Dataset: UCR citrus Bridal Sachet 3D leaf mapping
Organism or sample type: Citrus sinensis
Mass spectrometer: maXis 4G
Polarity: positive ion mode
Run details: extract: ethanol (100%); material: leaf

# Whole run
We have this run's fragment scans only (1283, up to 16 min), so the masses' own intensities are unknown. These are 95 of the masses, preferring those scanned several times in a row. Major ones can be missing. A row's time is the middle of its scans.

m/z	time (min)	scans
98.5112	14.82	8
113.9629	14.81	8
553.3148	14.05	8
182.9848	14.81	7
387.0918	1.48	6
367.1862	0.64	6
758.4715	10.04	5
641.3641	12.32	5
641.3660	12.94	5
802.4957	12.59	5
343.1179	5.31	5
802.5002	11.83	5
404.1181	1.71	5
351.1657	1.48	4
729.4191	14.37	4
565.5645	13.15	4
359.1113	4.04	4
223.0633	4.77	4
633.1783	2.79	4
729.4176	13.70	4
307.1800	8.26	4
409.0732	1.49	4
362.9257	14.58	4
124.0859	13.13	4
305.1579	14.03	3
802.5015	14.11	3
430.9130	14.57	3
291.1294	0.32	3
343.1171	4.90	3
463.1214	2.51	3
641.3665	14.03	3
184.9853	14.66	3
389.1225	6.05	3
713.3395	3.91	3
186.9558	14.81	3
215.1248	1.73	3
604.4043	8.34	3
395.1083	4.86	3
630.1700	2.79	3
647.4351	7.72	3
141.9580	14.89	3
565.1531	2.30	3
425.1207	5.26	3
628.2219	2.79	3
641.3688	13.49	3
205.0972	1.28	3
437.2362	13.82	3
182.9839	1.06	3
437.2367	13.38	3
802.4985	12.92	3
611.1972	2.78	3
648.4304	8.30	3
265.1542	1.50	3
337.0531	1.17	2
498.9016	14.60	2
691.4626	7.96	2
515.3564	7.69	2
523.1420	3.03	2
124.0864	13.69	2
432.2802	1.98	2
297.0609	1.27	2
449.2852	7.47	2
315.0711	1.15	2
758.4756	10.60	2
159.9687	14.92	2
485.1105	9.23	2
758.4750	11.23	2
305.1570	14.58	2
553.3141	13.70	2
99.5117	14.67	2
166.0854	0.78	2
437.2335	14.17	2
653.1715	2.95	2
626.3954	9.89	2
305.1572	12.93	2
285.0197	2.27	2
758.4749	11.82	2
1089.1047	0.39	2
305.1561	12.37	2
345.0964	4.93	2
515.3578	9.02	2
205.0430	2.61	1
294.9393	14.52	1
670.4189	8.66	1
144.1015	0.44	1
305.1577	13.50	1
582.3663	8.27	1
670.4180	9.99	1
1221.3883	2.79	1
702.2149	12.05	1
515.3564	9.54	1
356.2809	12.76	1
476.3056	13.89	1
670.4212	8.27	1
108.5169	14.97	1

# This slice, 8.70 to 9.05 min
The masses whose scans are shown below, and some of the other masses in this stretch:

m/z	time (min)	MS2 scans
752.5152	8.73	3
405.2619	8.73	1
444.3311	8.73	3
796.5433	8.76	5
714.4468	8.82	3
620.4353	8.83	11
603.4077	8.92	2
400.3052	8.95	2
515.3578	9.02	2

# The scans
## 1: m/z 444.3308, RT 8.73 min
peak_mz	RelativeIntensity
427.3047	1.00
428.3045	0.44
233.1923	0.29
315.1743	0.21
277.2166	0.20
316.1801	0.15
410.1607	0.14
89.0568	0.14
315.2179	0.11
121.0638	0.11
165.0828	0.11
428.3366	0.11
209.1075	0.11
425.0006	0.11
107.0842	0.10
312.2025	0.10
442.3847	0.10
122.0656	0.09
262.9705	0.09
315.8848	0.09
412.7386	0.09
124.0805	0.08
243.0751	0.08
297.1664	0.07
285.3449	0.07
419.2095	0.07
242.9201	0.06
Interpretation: Ion formula C24H46NO6+; adduct and structure open. This scan alone may not settle the call.

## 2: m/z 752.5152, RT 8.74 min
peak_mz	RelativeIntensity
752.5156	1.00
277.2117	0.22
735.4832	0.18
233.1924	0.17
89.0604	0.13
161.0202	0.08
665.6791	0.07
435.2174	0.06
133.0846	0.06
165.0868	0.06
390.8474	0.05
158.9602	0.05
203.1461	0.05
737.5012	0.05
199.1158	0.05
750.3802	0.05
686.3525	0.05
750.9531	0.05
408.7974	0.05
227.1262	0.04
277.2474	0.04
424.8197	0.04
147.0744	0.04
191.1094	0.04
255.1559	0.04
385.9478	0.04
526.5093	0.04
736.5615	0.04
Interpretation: Ion formula probably C38H74NO13+. This scan alone may not settle the call.

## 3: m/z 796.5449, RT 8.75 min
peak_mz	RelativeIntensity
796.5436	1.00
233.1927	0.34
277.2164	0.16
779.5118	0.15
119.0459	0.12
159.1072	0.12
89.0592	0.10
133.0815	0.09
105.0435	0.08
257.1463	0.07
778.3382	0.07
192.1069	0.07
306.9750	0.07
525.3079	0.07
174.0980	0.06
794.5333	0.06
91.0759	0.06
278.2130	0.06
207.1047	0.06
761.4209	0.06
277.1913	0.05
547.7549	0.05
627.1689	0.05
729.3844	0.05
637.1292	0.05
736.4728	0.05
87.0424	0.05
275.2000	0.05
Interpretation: Ion formula probably C40H78NO14+. This scan alone may not settle the call.

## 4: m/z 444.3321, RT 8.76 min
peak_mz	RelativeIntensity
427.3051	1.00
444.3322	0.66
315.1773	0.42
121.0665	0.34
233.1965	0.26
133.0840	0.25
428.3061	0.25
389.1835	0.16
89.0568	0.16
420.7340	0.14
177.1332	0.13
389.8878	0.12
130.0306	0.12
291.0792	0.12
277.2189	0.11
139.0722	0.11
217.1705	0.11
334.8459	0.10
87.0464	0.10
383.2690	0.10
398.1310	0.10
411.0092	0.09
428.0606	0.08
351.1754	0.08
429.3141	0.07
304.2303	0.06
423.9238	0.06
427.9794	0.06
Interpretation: Ion formula C24H46NO6+; adduct and structure open. This scan alone may not settle the call.

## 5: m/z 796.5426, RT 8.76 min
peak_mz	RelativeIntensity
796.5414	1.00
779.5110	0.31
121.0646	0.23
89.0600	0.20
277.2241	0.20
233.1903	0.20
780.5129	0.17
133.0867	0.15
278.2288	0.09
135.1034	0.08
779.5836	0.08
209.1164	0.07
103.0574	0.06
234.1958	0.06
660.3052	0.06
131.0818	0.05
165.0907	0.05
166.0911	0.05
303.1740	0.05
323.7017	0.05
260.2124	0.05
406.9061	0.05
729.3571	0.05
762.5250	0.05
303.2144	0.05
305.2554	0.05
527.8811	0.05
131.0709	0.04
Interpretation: Ion formula probably C40H78NO14+. This scan alone may not settle the call. Confidence 0.76.
Annotated peaks: 89.0600 = C4H9O2+; 121.0646 = C8H9O+; 131.0709 = C6H11O3+; 133.0867 = C6H13O3+; 165.0907 = C10H13O2+; 209.1164 = C12H17O3+; 303.1740 = C22H23O+; 303.2144 = C16H31O5+; 779.5110 = C40H75O14+ loss of NH3; 780.5129 = C39H74NO14+ loss of CH4; 796.5414 = C40H78NO14+ (precursor)
Ranked candidates for C40H74O14 [M+NH4]+: 0.10 CCCCCCCCc1ccc(OCCOCCOCCOCCOCCOCCOCCOCCOCCOCCOCCOCCOCCO)cc1; 0.09 Triton X-100.13, CC(C)(C)CC(C)(C)c1ccc(OCCOCCOCCOCCOCCOCCOCCOCCOCCOCCOCCOCCOCCO)cc1; 0.81 other

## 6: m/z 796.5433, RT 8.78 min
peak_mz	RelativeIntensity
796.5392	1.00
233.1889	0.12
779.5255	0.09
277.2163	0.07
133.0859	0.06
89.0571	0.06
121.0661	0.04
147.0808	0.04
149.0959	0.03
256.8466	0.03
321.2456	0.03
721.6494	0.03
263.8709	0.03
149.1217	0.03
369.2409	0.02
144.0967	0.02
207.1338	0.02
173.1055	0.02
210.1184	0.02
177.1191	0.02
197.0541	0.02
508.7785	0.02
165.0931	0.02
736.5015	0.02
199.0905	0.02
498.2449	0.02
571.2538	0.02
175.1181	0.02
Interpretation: Ion formula probably C40H78NO14+. This scan alone may not settle the call.

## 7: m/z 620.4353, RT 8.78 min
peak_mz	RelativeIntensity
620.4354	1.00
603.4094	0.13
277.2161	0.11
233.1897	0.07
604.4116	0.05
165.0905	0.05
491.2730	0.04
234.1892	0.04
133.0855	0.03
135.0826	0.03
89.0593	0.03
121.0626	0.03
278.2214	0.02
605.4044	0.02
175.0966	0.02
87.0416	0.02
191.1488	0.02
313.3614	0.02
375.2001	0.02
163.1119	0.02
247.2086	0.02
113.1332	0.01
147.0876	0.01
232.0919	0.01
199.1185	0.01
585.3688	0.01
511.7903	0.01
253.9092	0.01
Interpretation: Tentatively Igepal CA, CC(C)(C)CC(C)(C)c1ccc(OCCOCCOCCOCCOCCOCCOCCOCCOCCO)cc1 (C32H58O10, [M+NH4]+). This scan alone may not settle the call. Confidence 0.54.
Annotated peaks: 89.0593 = C4H9O2+; 113.1332 = C8H17+; 133.0855 = C6H13O3+; 163.1119 = C11H15O+; 165.0905 = C10H13O2+; 175.0966 = C8H15O4+; 277.2161 = C18H29O2+; 375.2001 = C18H31O8+; 603.4094 = C32H59O10+ loss of NH3; 620.4354 = C32H62NO10+ (precursor)
Ranked candidates for C32H58O10 [M+NH4]+: 0.54 Igepal CA, CC(C)(C)CC(C)(C)c1ccc(OCCOCCOCCOCCOCCOCCOCCOCCOCCO)cc1; 0.12 CCCCCCCCc1ccc(OCCOCCOCCOCCOCCOCCOCCOCCOCCO)cc1; 0.34 other

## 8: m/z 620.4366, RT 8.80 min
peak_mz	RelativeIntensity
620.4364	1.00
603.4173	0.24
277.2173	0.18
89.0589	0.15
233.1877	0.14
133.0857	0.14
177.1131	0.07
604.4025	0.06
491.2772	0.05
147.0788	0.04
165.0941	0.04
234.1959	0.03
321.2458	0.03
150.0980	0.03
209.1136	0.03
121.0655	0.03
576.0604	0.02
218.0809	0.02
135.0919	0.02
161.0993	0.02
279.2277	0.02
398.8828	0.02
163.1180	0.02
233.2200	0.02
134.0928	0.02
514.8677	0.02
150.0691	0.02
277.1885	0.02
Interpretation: Ion formula C32H62NO10+; adduct and structure open. Confidence 0.99. Class: Benzene and substituted derivatives.
Annotated peaks: 89.0589 = C4H9O2+; 121.0655 = C8H9O+; 133.0857 = C6H13O3+; 147.0788 = C10H11O+; 177.1131 = C8H17O4+; 218.0809 = C12H12NO3+; 277.2173 = C18H29O2+; 604.4025 = C31H58NO10+ loss of CH4; 620.4364 = C32H62NO10+ (precursor)

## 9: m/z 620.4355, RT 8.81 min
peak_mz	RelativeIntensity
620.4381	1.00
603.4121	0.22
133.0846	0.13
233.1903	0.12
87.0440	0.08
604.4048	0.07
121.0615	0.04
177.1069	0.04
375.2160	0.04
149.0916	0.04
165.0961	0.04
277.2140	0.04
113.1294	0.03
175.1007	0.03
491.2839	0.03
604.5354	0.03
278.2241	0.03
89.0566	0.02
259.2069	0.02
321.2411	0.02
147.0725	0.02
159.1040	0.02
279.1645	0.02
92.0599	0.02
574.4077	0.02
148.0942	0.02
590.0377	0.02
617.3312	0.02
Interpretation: Ion formula probably C32H62NO10+. Confidence 0.58.
Annotated peaks: 87.0440 = C4H7O2+; 133.0846 = C6H13O3+; 259.2069 = C18H27O+; 277.2140 = C18H29O2+; 321.2411 = C20H33O3+; 491.2839 = C24H43O10+ loss of C8H19N; 603.4121 = C32H59O10+ loss of NH3; 604.4048 = C31H58NO10+ loss of CH4; 620.4381 = C32H62NO10+ (precursor)

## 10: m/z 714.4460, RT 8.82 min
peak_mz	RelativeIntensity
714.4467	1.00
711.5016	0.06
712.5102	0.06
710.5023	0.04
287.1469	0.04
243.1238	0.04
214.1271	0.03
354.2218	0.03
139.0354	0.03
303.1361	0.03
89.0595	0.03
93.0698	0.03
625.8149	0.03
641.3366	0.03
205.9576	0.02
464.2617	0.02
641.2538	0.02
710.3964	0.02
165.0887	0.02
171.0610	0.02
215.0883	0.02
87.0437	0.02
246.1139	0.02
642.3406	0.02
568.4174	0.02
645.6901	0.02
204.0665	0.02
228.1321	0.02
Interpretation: Small ions: 93.0698 C7H9+, 89.0595 C4H9O2+, 87.0437 C4H7O2+. Often a marker: 89.0595 (polyethylene glycol unit); isomers are possible.

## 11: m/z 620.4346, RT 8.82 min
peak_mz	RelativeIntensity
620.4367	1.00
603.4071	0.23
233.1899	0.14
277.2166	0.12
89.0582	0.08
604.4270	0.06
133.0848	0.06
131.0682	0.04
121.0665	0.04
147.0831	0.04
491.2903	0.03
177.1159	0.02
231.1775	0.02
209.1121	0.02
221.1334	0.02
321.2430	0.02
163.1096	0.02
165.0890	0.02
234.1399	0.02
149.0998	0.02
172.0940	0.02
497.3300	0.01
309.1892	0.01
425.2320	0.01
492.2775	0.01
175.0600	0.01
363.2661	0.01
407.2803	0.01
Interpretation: C32H62NO10+; most likely C32H58O10 as [M+NH4]+. No structure assigned. Confidence 0.75.
Annotated peaks: 89.0582 = C4H9O2+; 133.0848 = C6H13O3+; 163.1096 = C11H15O+; 165.0890 = C10H13O2+; 175.0600 = C7H11O5+; 221.1334 = C17H17+; 277.2166 = C18H29O2+; 309.1892 = C14H29O7+; 321.2430 = C20H33O3+; 492.2775 = C23H42NO10+ loss of C9H20; 497.3300 = C24H49O10+ loss of C8H13N; 603.4071 = C32H59O10+ loss of NH3; 620.4367 = C32H62NO10+ (precursor)
Ranked candidates for C32H58O10 [M+NH4]+: 0.44 CCCCCCCCc1ccc(OCCOCCOCCOCCOCCOCCOCCOCCOCCO)cc1; 0.11 CC(C)CCCCCc1ccc(OCCOCCOCCOCCOCCOCCOCCOCCOCCO)cc1; 0.04 CCCCCCCCc1ccccc1OCCOCCOCCOCCOCCOCCOCCOCCOCCO; 0.41 other

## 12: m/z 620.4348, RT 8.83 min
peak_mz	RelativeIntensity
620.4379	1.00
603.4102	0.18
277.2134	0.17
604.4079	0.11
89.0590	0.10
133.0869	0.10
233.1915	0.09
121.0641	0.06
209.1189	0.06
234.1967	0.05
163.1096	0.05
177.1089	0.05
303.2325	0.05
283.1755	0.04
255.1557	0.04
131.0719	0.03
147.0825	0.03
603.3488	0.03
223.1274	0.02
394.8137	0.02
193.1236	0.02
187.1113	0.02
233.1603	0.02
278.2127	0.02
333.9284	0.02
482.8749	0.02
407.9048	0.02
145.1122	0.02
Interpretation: Ion formula probably C32H62NO10+. Confidence 0.85. Class: Phenol ethers.
Annotated peaks: 89.0590 = C4H9O2+; 121.0641 = C8H9O+; 133.0869 = C6H13O3+; 163.1096 = C11H15O+; 187.1113 = C13H15O+; 255.1557 = C14H23O4+; 277.2134 = C18H29O2+; 278.2127 = C17H28NO2+; 283.1755 = C12H27O7+; 303.2325 = C20H31O2+; 603.4102 = C32H59O10+ loss of NH3; 604.4079 = C31H58NO10+ loss of CH4; 620.4379 = C32H62NO10+ (precursor)

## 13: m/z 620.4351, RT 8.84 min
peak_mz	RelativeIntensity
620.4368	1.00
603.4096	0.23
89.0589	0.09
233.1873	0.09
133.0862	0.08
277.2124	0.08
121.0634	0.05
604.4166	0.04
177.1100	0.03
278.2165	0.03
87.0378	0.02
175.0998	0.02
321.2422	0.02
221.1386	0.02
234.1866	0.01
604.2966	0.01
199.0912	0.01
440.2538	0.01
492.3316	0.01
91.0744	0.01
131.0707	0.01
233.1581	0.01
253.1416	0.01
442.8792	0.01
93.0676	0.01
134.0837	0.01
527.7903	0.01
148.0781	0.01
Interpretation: Tentatively Igepal CA, CC(C)(C)CC(C)(C)c1ccc(OCCOCCOCCOCCOCCOCCOCCOCCOCCO)cc1 (C32H58O10, [M+NH4]+). Confidence 0.57.
Annotated peaks: 89.0589 = C4H9O2+; 91.0744 = C4H11O2+; 121.0634 = C8H9O+; 131.0707 = C6H11O3+; 133.0862 = C6H13O3+; 177.1100 = C8H17O4+; 221.1386 = C10H21O5+; 234.1866 = C15H24NO+; 253.1416 = C14H21O4+; 321.2422 = C20H33O3+; 603.4096 = C32H59O10+ loss of NH3; 620.4368 = C32H62NO10+ (precursor)
Ranked candidates for C32H58O10 [M+NH4]+: 0.57 Igepal CA, CC(C)(C)CC(C)(C)c1ccc(OCCOCCOCCOCCOCCOCCOCCOCCOCCO)cc1; 0.13 CCCCCCCCc1ccc(OCCOCCOCCOCCOCCOCCOCCOCCOCCO)cc1; 0.30 other

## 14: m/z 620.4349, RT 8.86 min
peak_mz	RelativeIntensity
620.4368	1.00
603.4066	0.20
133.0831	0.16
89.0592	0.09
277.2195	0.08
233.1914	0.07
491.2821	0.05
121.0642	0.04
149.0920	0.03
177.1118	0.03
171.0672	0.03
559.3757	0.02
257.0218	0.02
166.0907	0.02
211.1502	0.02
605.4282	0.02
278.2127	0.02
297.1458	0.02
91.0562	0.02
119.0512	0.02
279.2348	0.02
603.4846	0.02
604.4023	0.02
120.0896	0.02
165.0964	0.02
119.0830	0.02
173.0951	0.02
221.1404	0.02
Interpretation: C32H62NO10+; most likely C32H58O10 as [M+NH4]+. No structure assigned.

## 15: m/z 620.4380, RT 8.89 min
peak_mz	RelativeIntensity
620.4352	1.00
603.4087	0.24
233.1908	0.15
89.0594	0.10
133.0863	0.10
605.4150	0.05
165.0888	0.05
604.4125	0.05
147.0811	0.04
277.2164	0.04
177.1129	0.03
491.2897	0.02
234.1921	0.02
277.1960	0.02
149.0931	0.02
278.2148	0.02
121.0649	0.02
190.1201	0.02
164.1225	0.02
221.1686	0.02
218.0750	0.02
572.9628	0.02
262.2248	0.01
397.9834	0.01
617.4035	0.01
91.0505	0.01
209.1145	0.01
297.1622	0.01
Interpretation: Tentatively Igepal CA, CC(C)(C)CC(C)(C)c1ccc(OCCOCCOCCOCCOCCOCCOCCOCCOCCO)cc1 (C32H58O10, [M+NH4]+). Confidence 0.56.
Annotated peaks: 89.0594 = C4H9O2+; 121.0649 = C8H9O+; 133.0863 = C6H13O3+; 147.0811 = C10H11O+; 165.0888 = C10H13O2+; 177.1129 = C8H17O4+; 209.1145 = C12H17O3+; 277.1960 = C21H25+; 277.2164 = C18H29O2+; 297.1622 = C23H21+; 603.4087 = C32H59O10+ loss of NH3; 620.4352 = C32H62NO10+ (precursor)
Ranked candidates for C32H58O10 [M+NH4]+: 0.56 Igepal CA, CC(C)(C)CC(C)(C)c1ccc(OCCOCCOCCOCCOCCOCCOCCOCCOCCO)cc1; 0.13 CCCCCCCCc1ccc(OCCOCCOCCOCCOCCOCCOCCOCCOCCO)cc1; 0.31 other

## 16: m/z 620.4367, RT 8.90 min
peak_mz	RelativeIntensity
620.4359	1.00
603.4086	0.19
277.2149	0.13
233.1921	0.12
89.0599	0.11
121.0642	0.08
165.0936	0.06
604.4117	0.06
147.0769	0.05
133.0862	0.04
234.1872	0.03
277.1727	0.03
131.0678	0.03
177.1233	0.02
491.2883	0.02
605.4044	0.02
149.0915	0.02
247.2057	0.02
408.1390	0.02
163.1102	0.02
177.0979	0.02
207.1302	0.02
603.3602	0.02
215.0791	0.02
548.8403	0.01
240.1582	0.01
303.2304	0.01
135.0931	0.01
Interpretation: Tentatively CCCCCCCCc1ccc(OCCOCCOCCOCCOCCOCCOCCOCCOCCO)cc1 or a related isomer (C32H58O10, [M+NH4]+). This scan alone may not settle the call. Confidence 0.50.
Annotated peaks: 89.0599 = C4H9O2+; 121.0642 = C8H9O+; 133.0862 = C6H13O3+; 163.1102 = C11H15O+; 240.1582 = C13H22NO3+; 247.2057 = C17H27O+; 277.2149 = C18H29O2+; 303.2304 = C20H31O2+; 603.4086 = C32H59O10+ loss of NH3; 620.4359 = C32H62NO10+ (precursor)

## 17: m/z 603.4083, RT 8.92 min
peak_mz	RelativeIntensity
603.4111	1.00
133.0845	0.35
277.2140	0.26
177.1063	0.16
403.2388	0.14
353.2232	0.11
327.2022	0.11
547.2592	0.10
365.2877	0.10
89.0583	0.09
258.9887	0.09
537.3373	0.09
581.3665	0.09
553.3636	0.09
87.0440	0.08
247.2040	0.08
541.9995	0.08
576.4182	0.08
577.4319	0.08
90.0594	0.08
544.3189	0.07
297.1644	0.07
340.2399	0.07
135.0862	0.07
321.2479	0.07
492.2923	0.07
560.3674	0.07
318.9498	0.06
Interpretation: Ion formula probably C32H59O10+. This scan alone may not settle the call.

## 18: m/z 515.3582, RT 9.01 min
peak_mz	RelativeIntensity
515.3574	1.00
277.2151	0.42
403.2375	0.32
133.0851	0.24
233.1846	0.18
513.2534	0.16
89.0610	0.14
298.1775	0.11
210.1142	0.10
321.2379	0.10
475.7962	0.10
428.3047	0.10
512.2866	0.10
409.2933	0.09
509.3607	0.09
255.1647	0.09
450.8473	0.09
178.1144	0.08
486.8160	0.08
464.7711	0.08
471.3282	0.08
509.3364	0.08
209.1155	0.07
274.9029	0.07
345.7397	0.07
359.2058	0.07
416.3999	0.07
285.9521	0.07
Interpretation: Ion formula probably C28H51O8+.

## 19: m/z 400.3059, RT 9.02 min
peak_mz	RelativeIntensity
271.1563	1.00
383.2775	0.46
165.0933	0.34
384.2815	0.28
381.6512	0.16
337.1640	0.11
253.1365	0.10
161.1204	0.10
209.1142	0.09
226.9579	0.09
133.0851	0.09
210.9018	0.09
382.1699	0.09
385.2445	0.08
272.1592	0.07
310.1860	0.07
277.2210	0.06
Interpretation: Ion formula probably C22H42NO5+.

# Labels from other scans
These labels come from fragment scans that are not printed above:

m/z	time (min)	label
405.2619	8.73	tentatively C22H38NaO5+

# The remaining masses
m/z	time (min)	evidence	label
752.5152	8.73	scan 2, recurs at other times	tentatively C38H74NO13+ (perhaps background, or a peak's tail)
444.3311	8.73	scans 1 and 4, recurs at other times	probably C24H46NO6+ (perhaps background, or a peak's tail)
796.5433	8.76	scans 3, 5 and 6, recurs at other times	tentatively C40H78NO14+ (perhaps background, or a peak's tail)
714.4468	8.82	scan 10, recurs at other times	unknown (perhaps background, or a peak's tail)
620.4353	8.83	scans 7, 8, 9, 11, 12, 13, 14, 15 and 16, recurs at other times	tentatively Igepal CA, C32H58O10 [M+NH4]+, usually a lab contaminant (perhaps background, or a peak's tail)
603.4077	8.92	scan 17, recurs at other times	tentatively C32H59O10+ (perhaps background, or a peak's tail)
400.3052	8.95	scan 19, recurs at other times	tentatively C22H42NO5+ (perhaps background, or a peak's tail)
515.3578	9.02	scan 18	tentatively C28H51O8+